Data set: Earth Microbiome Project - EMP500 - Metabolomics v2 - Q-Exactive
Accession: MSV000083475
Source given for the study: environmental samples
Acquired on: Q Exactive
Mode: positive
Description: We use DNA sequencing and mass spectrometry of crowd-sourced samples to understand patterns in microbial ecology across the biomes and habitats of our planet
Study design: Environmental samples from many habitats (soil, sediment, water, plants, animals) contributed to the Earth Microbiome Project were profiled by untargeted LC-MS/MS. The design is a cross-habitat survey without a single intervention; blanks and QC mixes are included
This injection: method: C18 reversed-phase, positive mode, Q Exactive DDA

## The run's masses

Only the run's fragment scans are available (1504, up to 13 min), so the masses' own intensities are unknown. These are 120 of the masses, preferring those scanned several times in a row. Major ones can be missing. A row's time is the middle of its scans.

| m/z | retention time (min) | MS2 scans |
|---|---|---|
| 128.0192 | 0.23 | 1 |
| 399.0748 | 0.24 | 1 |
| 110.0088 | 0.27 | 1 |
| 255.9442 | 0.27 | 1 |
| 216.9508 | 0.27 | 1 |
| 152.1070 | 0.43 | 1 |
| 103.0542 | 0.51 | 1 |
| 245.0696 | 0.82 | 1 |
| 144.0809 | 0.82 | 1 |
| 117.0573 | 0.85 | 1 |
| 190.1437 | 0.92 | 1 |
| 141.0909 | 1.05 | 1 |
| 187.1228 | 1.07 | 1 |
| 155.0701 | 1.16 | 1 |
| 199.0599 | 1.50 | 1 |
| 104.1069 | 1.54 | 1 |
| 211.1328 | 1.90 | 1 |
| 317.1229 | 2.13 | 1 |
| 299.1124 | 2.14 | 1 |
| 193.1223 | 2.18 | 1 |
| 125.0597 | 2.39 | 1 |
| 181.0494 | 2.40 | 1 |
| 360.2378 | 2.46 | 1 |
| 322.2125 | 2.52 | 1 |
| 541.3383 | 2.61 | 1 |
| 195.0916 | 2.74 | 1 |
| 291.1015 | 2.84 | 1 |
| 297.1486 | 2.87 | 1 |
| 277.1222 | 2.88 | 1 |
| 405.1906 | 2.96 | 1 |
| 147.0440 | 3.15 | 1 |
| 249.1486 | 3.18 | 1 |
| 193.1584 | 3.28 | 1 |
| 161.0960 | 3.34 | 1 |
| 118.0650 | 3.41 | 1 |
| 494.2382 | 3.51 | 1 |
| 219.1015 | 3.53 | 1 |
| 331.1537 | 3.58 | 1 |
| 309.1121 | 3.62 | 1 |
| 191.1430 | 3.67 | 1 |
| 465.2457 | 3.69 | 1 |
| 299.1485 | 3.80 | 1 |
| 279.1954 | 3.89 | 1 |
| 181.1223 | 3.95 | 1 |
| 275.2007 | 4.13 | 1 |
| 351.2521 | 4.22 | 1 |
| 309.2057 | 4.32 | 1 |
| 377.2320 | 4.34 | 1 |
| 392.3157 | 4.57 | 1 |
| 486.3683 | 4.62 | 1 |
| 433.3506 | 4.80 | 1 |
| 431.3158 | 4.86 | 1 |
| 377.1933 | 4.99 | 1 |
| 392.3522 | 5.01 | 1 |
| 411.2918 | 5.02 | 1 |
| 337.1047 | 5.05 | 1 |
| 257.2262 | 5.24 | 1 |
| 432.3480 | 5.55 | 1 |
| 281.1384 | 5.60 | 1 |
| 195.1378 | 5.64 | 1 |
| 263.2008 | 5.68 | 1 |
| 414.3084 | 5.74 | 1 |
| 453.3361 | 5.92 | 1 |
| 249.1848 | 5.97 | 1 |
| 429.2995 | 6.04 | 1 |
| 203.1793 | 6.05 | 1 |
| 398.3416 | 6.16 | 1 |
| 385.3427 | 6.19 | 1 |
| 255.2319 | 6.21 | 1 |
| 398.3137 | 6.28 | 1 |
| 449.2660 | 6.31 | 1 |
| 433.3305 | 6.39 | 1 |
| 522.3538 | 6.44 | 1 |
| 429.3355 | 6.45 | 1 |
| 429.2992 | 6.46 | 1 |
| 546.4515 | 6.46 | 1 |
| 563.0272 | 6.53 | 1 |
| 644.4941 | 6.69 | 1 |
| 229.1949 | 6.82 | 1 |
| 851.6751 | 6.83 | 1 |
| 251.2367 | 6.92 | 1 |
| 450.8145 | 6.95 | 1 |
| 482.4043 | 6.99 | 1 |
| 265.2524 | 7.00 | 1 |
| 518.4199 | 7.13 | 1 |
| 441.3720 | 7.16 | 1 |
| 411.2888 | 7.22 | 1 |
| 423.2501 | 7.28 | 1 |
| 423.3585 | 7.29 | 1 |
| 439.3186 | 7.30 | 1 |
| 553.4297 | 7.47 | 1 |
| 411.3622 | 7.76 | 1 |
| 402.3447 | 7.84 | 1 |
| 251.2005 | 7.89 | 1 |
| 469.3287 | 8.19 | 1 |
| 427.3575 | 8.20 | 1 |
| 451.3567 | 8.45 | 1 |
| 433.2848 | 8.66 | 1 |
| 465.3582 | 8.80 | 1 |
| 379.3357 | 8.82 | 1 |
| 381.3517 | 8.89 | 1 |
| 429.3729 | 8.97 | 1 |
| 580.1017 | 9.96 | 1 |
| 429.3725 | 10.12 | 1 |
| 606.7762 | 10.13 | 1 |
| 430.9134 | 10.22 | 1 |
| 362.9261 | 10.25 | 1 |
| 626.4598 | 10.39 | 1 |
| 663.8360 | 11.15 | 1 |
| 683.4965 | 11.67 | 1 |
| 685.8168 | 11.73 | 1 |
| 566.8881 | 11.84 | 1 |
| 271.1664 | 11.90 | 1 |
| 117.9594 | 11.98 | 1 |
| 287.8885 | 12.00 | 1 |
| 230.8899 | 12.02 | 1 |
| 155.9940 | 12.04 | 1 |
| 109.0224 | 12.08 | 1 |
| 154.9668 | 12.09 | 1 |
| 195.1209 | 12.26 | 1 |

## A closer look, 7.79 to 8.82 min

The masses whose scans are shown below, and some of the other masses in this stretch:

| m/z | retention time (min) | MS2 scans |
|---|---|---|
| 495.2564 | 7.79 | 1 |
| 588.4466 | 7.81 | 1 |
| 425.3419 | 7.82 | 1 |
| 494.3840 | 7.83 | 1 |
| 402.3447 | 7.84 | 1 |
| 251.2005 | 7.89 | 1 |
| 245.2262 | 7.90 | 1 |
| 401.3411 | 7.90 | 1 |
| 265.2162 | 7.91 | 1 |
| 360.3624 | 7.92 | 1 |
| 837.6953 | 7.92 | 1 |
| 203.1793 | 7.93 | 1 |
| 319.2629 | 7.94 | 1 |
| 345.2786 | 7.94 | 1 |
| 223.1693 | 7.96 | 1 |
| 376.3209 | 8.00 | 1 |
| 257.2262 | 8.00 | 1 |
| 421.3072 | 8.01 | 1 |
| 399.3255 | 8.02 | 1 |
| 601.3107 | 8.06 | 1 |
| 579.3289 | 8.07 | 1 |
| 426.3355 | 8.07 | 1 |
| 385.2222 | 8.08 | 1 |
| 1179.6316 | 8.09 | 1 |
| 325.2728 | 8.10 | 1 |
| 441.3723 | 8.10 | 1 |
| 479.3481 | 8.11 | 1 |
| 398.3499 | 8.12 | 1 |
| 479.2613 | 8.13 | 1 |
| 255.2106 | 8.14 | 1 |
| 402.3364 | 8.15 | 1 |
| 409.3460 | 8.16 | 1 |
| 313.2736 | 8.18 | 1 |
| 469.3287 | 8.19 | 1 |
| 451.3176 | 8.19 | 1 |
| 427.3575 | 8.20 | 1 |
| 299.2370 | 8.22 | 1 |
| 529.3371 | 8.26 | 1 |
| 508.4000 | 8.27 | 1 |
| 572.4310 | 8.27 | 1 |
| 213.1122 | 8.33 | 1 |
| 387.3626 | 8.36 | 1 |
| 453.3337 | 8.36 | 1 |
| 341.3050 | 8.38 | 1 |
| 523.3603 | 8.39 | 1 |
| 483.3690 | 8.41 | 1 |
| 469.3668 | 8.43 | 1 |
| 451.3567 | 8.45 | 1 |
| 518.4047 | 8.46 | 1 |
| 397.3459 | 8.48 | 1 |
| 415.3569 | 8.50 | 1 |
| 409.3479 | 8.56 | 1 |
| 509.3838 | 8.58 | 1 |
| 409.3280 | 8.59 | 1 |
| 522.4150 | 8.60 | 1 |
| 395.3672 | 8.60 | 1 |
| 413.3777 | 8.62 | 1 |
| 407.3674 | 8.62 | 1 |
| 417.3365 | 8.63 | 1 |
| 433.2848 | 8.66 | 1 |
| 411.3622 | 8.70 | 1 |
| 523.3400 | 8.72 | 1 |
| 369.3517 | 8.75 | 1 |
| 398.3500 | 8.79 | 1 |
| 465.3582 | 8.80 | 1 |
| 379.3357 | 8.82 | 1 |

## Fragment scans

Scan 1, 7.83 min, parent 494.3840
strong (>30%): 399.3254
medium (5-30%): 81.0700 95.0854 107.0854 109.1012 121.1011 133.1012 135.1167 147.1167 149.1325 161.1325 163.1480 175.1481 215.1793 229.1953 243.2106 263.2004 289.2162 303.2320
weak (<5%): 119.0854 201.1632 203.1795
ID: Composition C29H52NO5+; not identified further. Confidence 0.99.
Peak assignments: 81.0700 C6H9+; 95.0854 C7H11+; 107.0854 C8H11+; 109.1012 C8H13+; 119.0854 C9H11+; 135.1167 C10H15+; 147.1167 C11H15+; 149.1325 C11H17+; 161.1325 C12H17+; 163.1480 C12H19+; 175.1481 C13H19+; 201.1632 C15H21+; 203.1795 C15H23+; 215.1793 C16H23+; 229.1953 C17H25+; 243.2106 C18H27+; 263.2004 C17H27O2+; 289.2162 C19H29O2+; 303.2320 C20H31O2+ (loss of C9H21NO3); 399.3254 C27H43O2+

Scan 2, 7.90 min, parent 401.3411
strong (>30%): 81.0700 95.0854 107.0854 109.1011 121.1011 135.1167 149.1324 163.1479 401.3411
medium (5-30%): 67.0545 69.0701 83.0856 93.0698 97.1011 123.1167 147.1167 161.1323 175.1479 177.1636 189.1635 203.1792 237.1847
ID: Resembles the [M+H-H2O]+ spectrum of Lithocholic acid (CC(CCC(=O)O)C1CCC2C3CCC4CC(O)CCC4(C)C3CCC12C, m/z 359.2945); the precursor differs by +C3H6. Ion formula C27H45O2+.
Peak assignments: 67.0545 C5H7+; 69.0701 C5H9+; 81.0700 C6H9+; 83.0856 C6H11+; 93.0698 C7H9+; 95.0854 C7H11+; 97.1011 C7H13+; 107.0854 C8H11+; 109.1011 C8H13+; 123.1167 C9H15+; 135.1167 C10H15+; 147.1167 C11H15+; 149.1324 C11H17+; 161.1323 C12H17+; 163.1479 C12H19+; 175.1479 C13H19+; 177.1636 C13H21+; 189.1635 C14H21+; 203.1792 C15H23+ (loss of C12H22O2); 237.1847 C15H25O2+ (loss of C12H20); 401.3411 C27H45O2+ precursor

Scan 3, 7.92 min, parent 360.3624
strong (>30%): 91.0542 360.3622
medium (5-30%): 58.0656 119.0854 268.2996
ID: Composition C25H46N+; not identified further. Confidence 1.00.
Peak assignments: 58.0656 C3H8N+; 91.0542 C7H7+; 119.0854 C9H11+; 268.2996 C18H38N+ (loss of C7H8); 360.3622 C25H46N+ precursor

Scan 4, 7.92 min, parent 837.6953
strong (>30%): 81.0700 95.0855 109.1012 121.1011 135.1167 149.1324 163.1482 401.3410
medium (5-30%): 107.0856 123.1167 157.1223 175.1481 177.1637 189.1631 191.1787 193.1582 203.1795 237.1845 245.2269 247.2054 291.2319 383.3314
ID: Best ion formula, uncertain: C54H93O6+. Confidence 0.78.
Peak assignments: 81.0700 C6H9+; 95.0855 C7H11+; 107.0856 C8H11+; 109.1012 C8H13+; 123.1167 C9H15+; 135.1167 C10H15+; 149.1324 C11H17+; 157.1223 C9H17O2+; 163.1482 C12H19+; 175.1481 C13H19+; 177.1637 C13H21+; 189.1631 C14H21+; 191.1787 C14H23+; 193.1582 C13H21O+; 203.1795 C15H23+; 237.1845 C15H25O2+; 245.2269 C18H29+; 247.2054 C17H27O+; 291.2319 C19H31O2+; 383.3314 C27H43O+; 401.3410 C27H45O2+

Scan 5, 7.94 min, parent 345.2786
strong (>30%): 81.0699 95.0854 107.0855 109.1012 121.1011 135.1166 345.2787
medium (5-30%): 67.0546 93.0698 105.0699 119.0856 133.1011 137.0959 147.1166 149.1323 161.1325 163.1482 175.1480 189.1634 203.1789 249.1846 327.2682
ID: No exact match. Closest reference: Lithocholic acid, CC(CCC(=O)O)C1CCC2C3CCC4CC(O)CCC4(C)C3CCC12C ([M+H-H2O]+ 359.2945), shifted by -14.0157 (-CH2). Ion formula C23H37O2+. The scaffold is a hypothesis.
Peak assignments: 67.0546 C5H7+; 81.0699 C6H9+; 93.0698 C7H9+; 95.0854 C7H11+; 105.0699 C8H9+; 107.0855 C8H11+; 109.1012 C8H13+; 119.0856 C9H11+; 135.1166 C10H15+; 137.0959 C9H13O+; 147.1166 C11H15+ (loss of C12H22O2); 149.1323 C11H17+ (loss of C12H20O2); 161.1325 C12H17+ (loss of C11H20O2); 163.1482 C12H19+ (loss of C11H18O2); 175.1480 C13H19+ (loss of C10H18O2); 189.1634 C14H21+ (loss of C9H16O2); 203.1789 C15H23+ (loss of C8H14O2); 249.1846 C16H25O2+ (loss of C7H12); 345.2787 C23H37O2+ precursor

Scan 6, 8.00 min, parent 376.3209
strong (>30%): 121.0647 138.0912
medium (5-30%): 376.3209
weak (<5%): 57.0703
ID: Level 2: C24H41NO2 | [M+H]+ | C(Cc1ccc(O)cc1)NC(=O)CCCCCCCCCCCCCCC The spectrum does not place double bonds or branches.
Peak assignments: 57.0703 C4H9+; 121.0647 C8H9O+; 138.0912 C8H12NO+; 376.3209 C24H42NO2+ precursor

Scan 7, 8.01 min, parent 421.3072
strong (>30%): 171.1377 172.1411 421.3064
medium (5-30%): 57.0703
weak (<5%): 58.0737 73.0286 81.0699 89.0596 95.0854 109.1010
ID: Composition C27H42NaO2+; not identified further. This ion alone may not settle the call. Confidence 0.96.
Peak assignments: 57.0703 C4H9+; 171.1377 C10H19O2+; 421.3064 C27H42NaO2+ precursor

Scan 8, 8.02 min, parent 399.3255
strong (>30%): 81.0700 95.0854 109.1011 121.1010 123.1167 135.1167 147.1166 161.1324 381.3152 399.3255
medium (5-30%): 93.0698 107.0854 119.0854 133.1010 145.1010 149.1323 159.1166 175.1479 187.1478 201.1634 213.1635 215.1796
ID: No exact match. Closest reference: 22R-hydroxycholesterol (LMST01010086), CC(C)CCC(O)C(C)C1CCC2C3CC=C4CC(O)CCC4(C)C3CCC12C ([M+H-H2O]+ 385.3465), shifted by +13.9793 (+O -H2). Ion formula C27H43O2+. Reads as CH2 oxidized to a carbonyl. Treat the relationship as a lead only.
Peak assignments: 81.0700 C6H9+; 93.0698 C7H9+; 95.0854 C7H11+; 107.0854 C8H11+; 109.1011 C8H13+; 119.0854 C9H11+; 123.1167 C9H15+; 135.1167 C10H15+; 145.1010 C11H13+; 147.1166 C11H15+; 149.1323 C11H17+; 159.1166 C12H15+; 161.1324 C12H17+; 175.1479 C13H19+; 187.1478 C14H19+; 201.1634 C15H21+ (loss of C12H22O2); 213.1635 C16H21+ (loss of C11H22O2); 215.1796 C16H23+ (loss of C11H20O2); 381.3152 C27H41O+ (loss of H2O); 399.3255 C27H43O2+ precursor

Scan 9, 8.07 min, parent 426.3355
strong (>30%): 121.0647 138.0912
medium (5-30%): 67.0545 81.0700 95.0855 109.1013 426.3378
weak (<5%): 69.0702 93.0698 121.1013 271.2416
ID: C28H43NO2, seen as [M+H]+: FA 20:3 amide of tyramine.
Peak assignments: 81.0700 C6H9+; 93.0698 C7H9+; 95.0855 C7H11+; 109.1013 C8H13+; 121.0647 C8H9O+; 138.0912 C8H12NO+; 271.2416 C20H31+ (loss of C8H13NO2); 426.3378 C28H44NO2+ precursor

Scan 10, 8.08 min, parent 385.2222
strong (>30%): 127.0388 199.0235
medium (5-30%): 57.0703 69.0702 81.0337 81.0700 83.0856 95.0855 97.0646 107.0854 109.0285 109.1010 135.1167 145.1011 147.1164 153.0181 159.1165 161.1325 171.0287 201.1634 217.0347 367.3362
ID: Likely formula C20H32O7 ([M+H]+, ion C20H33O7+). Confidence 0.86.
Peak assignments: 57.0703 C4H9+; 69.0702 C5H9+; 81.0337 C5H5O+; 81.0700 C6H9+; 83.0856 C6H11+; 95.0855 C7H11+; 97.0646 C6H9O+; 107.0854 C8H11+; 109.0285 C6H5O2+; 109.1010 C8H13+; 127.0388 C6H7O3+; 135.1167 C10H15+; 145.1011 C11H13+; 147.1164 C11H15+; 153.0181 C7H5O4+; 159.1165 C12H15+; 161.1325 C12H17+; 171.0287 C7H7O5+; 199.0235 C8H7O6+ (loss of C12H26O); 201.1634 C15H21+ (loss of C5H12O7); 217.0347 C8H9O7+ (loss of C12H24)

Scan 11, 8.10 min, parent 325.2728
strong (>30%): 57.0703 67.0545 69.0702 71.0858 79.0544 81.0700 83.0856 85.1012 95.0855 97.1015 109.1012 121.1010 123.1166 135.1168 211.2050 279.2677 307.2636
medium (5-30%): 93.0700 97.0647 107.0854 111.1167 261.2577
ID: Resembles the [M+H]+ spectrum of FA 16:1 (m/z 255.2319); the precursor differs by +C4H6O. Formula C20H36O3, [M+H]+. The link is tentative.
Peak assignments: 57.0703 C4H9+; 67.0545 C5H7+; 69.0702 C5H9+; 71.0858 C5H11+; 79.0544 C6H7+; 81.0700 C6H9+; 83.0856 C6H11+; 85.1012 C6H13+; 93.0700 C7H9+; 95.0855 C7H11+; 97.0647 C6H9O+; 97.1015 C7H13+; 107.0854 C8H11+; 109.1012 C8H13+; 111.1167 C8H15+; 123.1166 C9H15+; 135.1168 C10H15+ (loss of C10H22O3); 307.2636 C20H35O2+ (loss of H2O)

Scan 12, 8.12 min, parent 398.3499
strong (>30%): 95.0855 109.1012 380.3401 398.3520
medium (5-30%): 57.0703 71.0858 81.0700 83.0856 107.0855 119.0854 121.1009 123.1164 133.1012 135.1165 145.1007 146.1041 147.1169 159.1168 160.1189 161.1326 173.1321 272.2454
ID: Composition C28H45O+; not identified further. What was isolated is the M+1 isotope of that ion. Confidence 0.96.

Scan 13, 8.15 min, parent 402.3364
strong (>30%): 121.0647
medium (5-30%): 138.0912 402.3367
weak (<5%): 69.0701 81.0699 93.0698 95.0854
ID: Likely formula C26H43NO2 ([M+H]+, ion C26H44NO2+). Confidence 0.94. Class: Phenols.
Peak assignments: 121.0647 C8H9O+; 138.0912 C8H12NO+; 402.3367 C26H44NO2+ precursor

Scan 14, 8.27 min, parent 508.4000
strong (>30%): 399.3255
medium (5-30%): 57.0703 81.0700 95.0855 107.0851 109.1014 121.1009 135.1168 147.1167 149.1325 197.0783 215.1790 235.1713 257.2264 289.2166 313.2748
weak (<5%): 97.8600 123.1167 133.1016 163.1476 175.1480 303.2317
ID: Best ion formula, uncertain: C30H54NO5+. Confidence 0.70.
Peak assignments: 57.0703 C4H9+; 81.0700 C6H9+; 95.0855 C7H11+; 107.0851 C8H11+; 109.1014 C8H13+; 123.1167 C9H15+; 135.1168 C10H15+; 147.1167 C11H15+; 149.1325 C11H17+; 163.1476 C12H19+; 215.1790 C16H23+; 257.2264 C19H29+; 289.2166 C19H29O2+; 303.2317 C20H31O2+; 399.3255 C27H43O2+

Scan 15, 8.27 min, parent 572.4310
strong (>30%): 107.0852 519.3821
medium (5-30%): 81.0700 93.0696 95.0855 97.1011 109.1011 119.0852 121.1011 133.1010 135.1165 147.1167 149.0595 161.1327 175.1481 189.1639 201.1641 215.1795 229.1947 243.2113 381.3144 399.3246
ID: Likely formula C35H54O5 ([M+NH4]+, ion C35H58NO5+). Confidence 0.89.
Peak assignments: 81.0700 C6H9+; 93.0696 C7H9+; 95.0855 C7H11+; 97.1011 C7H13+; 107.0852 C8H11+; 109.1011 C8H13+; 119.0852 C9H11+; 135.1165 C10H15+; 147.1167 C11H15+; 149.0595 C9H9O2+; 161.1327 C12H17+; 175.1481 C13H19+; 189.1639 C14H21+; 201.1641 C15H21+; 215.1795 C16H23+; 229.1947 C17H25+; 243.2113 C18H27+; 381.3144 C27H41O+ (loss of C8H17NO4); 399.3246 C27H43O2+ (loss of C8H15NO3); 519.3821 C35H51O3+ (loss of 2 H2O + NH3)

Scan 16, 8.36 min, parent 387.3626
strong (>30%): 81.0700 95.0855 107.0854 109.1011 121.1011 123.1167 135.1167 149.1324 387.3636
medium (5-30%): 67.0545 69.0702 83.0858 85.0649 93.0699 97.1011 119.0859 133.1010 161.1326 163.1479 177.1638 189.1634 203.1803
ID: Composition C27H47O+; not identified further. Confidence 1.00.
Peak assignments: 67.0545 C5H7+; 69.0702 C5H9+; 81.0700 C6H9+; 83.0858 C6H11+; 85.0649 C5H9O+; 93.0699 C7H9+; 95.0855 C7H11+; 97.1011 C7H13+; 107.0854 C8H11+; 109.1011 C8H13+; 119.0859 C9H11+; 123.1167 C9H15+; 135.1167 C10H15+; 149.1324 C11H17+; 161.1326 C12H17+; 163.1479 C12H19+; 177.1638 C13H21+; 189.1634 C14H21+ (loss of C13H26O); 387.3636 C27H47O+ precursor
Candidates for C27H46O [M+H]+, with the chance of each: 11% CC(CO)CC=CC(C)C1CCC2C3CCC4CCCCC4(C)C3CCC12C; 8% Cholestan-3-One, CC(C)CCCC(C)C1CCC2C3CCC4CC(=O)CCC4(C)C3CCC12C; 4% CCCC(=O)CCC(C)C1CCC2C3CCC4CCCCC4(C)C3CCC12C; 77% not listed

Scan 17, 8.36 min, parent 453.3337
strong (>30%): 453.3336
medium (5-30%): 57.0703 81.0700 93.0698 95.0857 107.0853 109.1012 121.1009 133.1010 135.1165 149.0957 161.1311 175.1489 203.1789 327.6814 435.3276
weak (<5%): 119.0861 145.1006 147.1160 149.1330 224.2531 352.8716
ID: Best ion formula, uncertain: C28H46NaO3+. Confidence 0.59.
Peak assignments: 57.0703 C4H9+; 81.0700 C6H9+; 93.0698 C7H9+; 95.0857 C7H11+; 107.0853 C8H11+; 109.1012 C8H13+; 119.0861 C9H11+; 135.1165 C10H15+; 145.1006 C11H13+; 147.1160 C11H15+; 149.0957 C10H13O+; 149.1330 C11H17+; 175.1489 C13H19+; 203.1789 C15H23+; 453.3336 C28H46NaO3+ precursor
Candidates for C28H46O3 [M+Na]+, with the chance of each: 8% C=C1C(=CC=C2CCCC3(C)C2CCC3C(C)CCCCC(C)(C)O)CC(O)CC1O; 3% C=C1C(=CC=C2CCCC3(C)C2CCC3C(C)CCC(C)C(C)(C)O)CC(O)CC1O; 89% not listed

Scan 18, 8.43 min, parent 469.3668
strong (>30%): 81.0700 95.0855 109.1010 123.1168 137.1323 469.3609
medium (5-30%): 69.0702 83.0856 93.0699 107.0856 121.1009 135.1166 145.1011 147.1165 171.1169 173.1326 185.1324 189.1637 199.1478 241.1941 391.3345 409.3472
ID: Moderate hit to methyl betulonate, C=C(C)C1CCC2(C(=O)OC)CCC3(C)C(CCC4C5(C)CCC(=O)C(C)(C)C5CCC43C)C12; C31H48O3 as [M+H]+. The formula is firmer than the structure.
Peak assignments: 69.0702 C5H9+; 81.0700 C6H9+; 83.0856 C6H11+; 93.0699 C7H9+; 95.0855 C7H11+; 107.0856 C8H11+; 109.1010 C8H13+; 123.1168 C9H15+; 135.1166 C10H15+; 137.1323 C10H17+; 145.1011 C11H13+; 147.1165 C11H15+; 171.1169 C13H15+; 173.1326 C13H17+; 185.1324 C14H17+; 189.1637 C14H21+; 199.1478 C15H19+; 241.1941 C18H25+; 391.3345 C29H43+ (loss of C2H6O3); 409.3472 C29H45O+ (loss of C2H4O2)

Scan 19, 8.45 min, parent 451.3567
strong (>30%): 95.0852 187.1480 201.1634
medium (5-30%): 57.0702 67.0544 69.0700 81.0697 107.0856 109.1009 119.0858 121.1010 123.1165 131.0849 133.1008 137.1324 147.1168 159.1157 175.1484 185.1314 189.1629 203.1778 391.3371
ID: Appears at about the same time as scan 18, and the two masses fit one molecule, C31H48O3, as [M+H]+ there and [M+H-H2O]+ here. That would make the ion C31H47O2+.
Peak assignments: 57.0702 C4H9+; 67.0544 C5H7+; 69.0700 C5H9+; 81.0697 C6H9+; 95.0852 C7H11+; 107.0856 C8H11+; 109.1009 C8H13+; 119.0858 C9H11+; 123.1165 C9H15+; 131.0849 C10H11+; 137.1324 C10H17+; 147.1168 C11H15+; 175.1484 C13H19+; 185.1314 C14H17+; 187.1480 C14H19+; 189.1629 C14H21+; 201.1634 C15H21+

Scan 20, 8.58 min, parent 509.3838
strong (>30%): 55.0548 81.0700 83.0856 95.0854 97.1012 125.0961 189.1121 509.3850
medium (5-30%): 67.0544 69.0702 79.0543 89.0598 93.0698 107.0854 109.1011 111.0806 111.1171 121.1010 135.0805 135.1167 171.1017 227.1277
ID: Best ion formula, uncertain: C30H53O6+. Confidence 0.59.
Peak assignments: 55.0548 C4H7+; 67.0544 C5H7+; 69.0702 C5H9+; 79.0543 C6H7+; 81.0700 C6H9+; 83.0856 C6H11+; 93.0698 C7H9+; 95.0854 C7H11+; 97.1012 C7H13+; 107.0854 C8H11+; 109.1011 C8H13+; 111.0806 C7H11O+; 111.1171 C8H15+; 125.0961 C8H13O+; 135.0805 C9H11O+; 135.1167 C10H15+; 171.1017 C9H15O3+; 189.1121 C9H17O4+; 227.1277 C12H19O4+; 509.3850 C30H53O6+ precursor

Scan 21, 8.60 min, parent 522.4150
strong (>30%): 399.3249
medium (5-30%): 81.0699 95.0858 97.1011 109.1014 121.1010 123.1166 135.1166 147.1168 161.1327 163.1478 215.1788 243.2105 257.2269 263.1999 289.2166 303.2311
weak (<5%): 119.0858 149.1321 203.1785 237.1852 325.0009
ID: Best ion formula, uncertain: C31H56NO5+. Much of the strong signal is not assigned to this ion.

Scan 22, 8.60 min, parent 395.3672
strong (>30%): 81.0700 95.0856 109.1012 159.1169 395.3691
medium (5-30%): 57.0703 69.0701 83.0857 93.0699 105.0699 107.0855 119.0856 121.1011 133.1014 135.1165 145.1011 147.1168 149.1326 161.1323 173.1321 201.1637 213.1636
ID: Composition C29H47+; not identified further. Confidence 0.99. Class: Steroids and steroid derivatives.
Peak assignments: 57.0703 C4H9+; 69.0701 C5H9+; 81.0700 C6H9+; 83.0857 C6H11+; 93.0699 C7H9+; 95.0856 C7H11+; 105.0699 C8H9+; 107.0855 C8H11+; 109.1012 C8H13+; 119.0856 C9H11+; 135.1165 C10H15+; 145.1011 C11H13+; 147.1168 C11H15+; 149.1326 C11H17+; 159.1169 C12H15+; 161.1323 C12H17+; 173.1321 C13H17+; 201.1637 C15H21+ (loss of C14H26); 213.1636 C16H21+ (loss of C13H26); 395.3691 C29H47+ precursor

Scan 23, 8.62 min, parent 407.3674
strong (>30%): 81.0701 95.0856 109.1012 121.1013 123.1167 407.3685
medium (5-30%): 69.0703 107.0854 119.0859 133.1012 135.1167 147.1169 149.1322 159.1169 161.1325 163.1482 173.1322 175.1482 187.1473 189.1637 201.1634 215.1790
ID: Composition C30H47+; not identified further. Confidence 0.97.
Peak assignments: 69.0703 C5H9+; 81.0701 C6H9+; 95.0856 C7H11+; 107.0854 C8H11+; 109.1012 C8H13+; 119.0859 C9H11+; 123.1167 C9H15+; 135.1167 C10H15+; 147.1169 C11H15+; 149.1322 C11H17+; 159.1169 C12H15+; 161.1325 C12H17+; 163.1482 C12H19+; 173.1322 C13H17+; 175.1482 C13H19+; 187.1473 C14H19+; 189.1637 C14H21+; 201.1634 C15H21+; 215.1790 C16H23+ (loss of C14H24); 407.3685 C30H47+ precursor

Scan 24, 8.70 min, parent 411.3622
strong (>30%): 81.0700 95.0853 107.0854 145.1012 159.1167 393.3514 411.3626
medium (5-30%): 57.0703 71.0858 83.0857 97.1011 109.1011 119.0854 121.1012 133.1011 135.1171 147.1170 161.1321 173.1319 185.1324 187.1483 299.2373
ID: Composition C29H47O+; not identified further. Confidence 0.99.
Peak assignments: 57.0703 C4H9+; 71.0858 C5H11+; 81.0700 C6H9+; 83.0857 C6H11+; 95.0853 C7H11+; 97.1011 C7H13+; 107.0854 C8H11+; 109.1011 C8H13+; 119.0854 C9H11+; 135.1171 C10H15+; 145.1012 C11H13+; 147.1170 C11H15+; 159.1167 C12H15+; 161.1321 C12H17+; 173.1319 C13H17+; 185.1324 C14H17+; 187.1483 C14H19+; 299.2373 C21H31O+ (loss of C8H16); 393.3514 C29H45+ (loss of H2O); 411.3626 C29H47O+ precursor
Candidates, with the chance of each: 5% CC(C)CCCC(C)C1CCC2C3=C(CCC21C)C1(C)CCC(O)C(C)(C=O)C1CC3 as [M+H-H2O]+; 4% CCC(CCC(C)C1CCC2C3=CC=C4CC(O)CCC4(C)C3CCC21C)=C(C)C as [M+H]+; 3% C=C1C(=CC=C2CCCC3(C)C2CCC3C(C)CCCC(C)C)CC(O)C(CC)C1O as [M+H-H2O]+; 88% not listed

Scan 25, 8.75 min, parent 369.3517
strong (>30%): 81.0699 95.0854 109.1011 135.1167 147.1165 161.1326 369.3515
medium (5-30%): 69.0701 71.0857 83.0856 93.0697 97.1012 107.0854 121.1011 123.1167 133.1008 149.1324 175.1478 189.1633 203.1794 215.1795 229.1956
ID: Composition C27H45+; not identified further. Confidence 1.00. Class: Steroids and steroid derivatives.
Peak assignments: 69.0701 C5H9+; 71.0857 C5H11+; 81.0699 C6H9+; 83.0856 C6H11+; 93.0697 C7H9+; 95.0854 C7H11+; 97.1012 C7H13+; 107.0854 C8H11+; 109.1011 C8H13+; 123.1167 C9H15+; 135.1167 C10H15+; 147.1165 C11H15+; 149.1324 C11H17+; 161.1326 C12H17+; 175.1478 C13H19+ (loss of C14H26); 189.1633 C14H21+ (loss of C13H24); 203.1794 C15H23+ (loss of C12H22); 215.1795 C16H23+ (loss of C11H22); 229.1956 C17H25+ (loss of C10H20); 369.3515 C27H45+ precursor

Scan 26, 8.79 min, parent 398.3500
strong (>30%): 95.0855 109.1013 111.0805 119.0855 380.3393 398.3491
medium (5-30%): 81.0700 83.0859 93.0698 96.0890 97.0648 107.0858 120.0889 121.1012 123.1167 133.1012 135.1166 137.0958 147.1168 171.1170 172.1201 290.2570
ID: Mass differences fit H2O to 380.3393. By mass alone: 171.1170 C13H15+, 147.1168 C11H15+, 137.0958 C9H13O+, 135.1166 C10H15+, 123.1167 C9H15+, 119.0855 C9H11+, 111.0805 C7H11O+, 109.1013 C8H13+, 107.0858 C8H11+, 97.0648 C6H9O+, 95.0855 C7H11+, 93.0698 C7H9+, 83.0859 C6H11+, 81.0700 C6H9+.

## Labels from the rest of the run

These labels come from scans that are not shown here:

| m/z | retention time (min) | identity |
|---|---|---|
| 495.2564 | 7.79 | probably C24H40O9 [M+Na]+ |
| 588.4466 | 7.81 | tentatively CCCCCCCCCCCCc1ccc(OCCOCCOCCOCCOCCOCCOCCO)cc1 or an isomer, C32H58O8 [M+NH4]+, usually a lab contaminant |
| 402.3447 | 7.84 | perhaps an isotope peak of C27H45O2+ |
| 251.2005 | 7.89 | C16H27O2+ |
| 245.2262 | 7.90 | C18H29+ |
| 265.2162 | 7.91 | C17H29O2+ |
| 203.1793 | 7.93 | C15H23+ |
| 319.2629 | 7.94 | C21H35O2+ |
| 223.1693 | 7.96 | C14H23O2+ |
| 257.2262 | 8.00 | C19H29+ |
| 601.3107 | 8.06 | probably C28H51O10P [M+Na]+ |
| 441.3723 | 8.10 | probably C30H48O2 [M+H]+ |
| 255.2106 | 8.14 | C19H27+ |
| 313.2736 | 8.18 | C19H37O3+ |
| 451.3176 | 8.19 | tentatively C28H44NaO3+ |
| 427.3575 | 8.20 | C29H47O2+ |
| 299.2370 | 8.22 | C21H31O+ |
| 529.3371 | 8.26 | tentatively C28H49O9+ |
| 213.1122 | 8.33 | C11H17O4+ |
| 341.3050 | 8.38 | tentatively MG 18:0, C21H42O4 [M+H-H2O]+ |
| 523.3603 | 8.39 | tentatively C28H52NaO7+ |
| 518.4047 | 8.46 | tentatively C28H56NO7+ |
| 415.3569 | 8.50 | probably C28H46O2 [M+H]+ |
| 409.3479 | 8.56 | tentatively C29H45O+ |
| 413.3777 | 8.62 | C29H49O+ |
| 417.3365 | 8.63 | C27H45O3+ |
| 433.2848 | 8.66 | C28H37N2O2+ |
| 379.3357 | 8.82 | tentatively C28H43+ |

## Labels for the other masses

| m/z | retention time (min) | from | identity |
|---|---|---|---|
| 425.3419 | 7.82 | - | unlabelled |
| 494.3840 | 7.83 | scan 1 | C29H52NO5+ |
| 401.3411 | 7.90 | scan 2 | C27H45O2+ |
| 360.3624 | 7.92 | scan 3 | C25H46N+ |
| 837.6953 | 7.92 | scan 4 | tentatively C54H93O6+ |
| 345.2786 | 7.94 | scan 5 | C23H37O2+ |
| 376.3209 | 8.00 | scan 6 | putatively CCCCCCCCCCCCCCCC(=O)NCCc1ccc(O)cc1 or an isomer, C24H41NO2 [M+H]+ |
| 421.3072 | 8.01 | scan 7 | probably C27H42NaO2+ |
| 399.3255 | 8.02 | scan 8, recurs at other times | C27H43O2+ (perhaps background, or a peak's tail) |
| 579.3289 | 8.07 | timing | probably [M+H]+ of the molecule that gives 601.3107 (C28H51O10P) |
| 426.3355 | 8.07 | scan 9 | putatively FA 20:3 amide of tyramine, C28H43NO2 [M+H]+ |
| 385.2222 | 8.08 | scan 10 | probably C20H32O7 [M+H]+ |
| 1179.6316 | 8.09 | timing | probably [2M+Na]+ of the molecule that gives 601.3107 (C28H51O10P) |
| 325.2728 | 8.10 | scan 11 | probably C20H36O3 [M+H]+ |
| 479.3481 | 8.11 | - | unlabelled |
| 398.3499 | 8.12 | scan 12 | perhaps an isotope peak of C28H45O+ |
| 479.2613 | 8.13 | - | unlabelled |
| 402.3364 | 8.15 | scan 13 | probably C26H43NO2 [M+H]+ |
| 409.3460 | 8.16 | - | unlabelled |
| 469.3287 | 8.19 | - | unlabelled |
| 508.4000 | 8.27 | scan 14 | tentatively C30H54NO5+ |
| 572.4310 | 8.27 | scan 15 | probably C35H54O5 [M+NH4]+ |
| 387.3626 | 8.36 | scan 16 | C27H47O+ |
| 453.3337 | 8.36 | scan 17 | tentatively C28H46NaO3+ |
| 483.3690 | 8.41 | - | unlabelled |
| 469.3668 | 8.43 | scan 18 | tentatively methyl betulonate or an isomer, C31H48O3 [M+H]+ |
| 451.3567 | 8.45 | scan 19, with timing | probably [M+H-H2O]+ of the molecule that gives 469.3668 (tentatively methyl betulonate or an isomer) |
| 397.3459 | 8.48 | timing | probably [M+H-H2O]+ of the molecule that gives 415.3569 (C28H46O2) |
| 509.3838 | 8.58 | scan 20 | tentatively C30H53O6+ |
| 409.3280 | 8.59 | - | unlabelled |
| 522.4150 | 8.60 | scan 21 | tentatively C31H56NO5+ (the spectrum may be mixed) |
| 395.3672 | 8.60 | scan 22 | C29H47+ |
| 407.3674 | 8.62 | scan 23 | C30H47+ |
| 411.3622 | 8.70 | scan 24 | C29H47O+ |
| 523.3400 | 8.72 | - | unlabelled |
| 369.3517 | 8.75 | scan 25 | C27H45+ |
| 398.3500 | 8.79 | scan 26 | unlabelled |
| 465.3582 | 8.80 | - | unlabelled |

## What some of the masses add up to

- At 8.06 min, 3 masses probably come from one molecule, C28H51O10P: 601.3107 [M+Na]+, 579.3289 [M+H]+ and 1179.6316 [2M+Na]+.
- At 8.43 min, 2 masses probably come from one molecule, tentatively methyl betulonate or an isomer (C31H48O3): 469.3668 [M+H]+ and 451.3567 [M+H-H2O]+.
- At 8.50 min, 2 masses probably come from one molecule, C28H46O2: 415.3569 [M+H]+ and 397.3459 [M+H-H2O]+.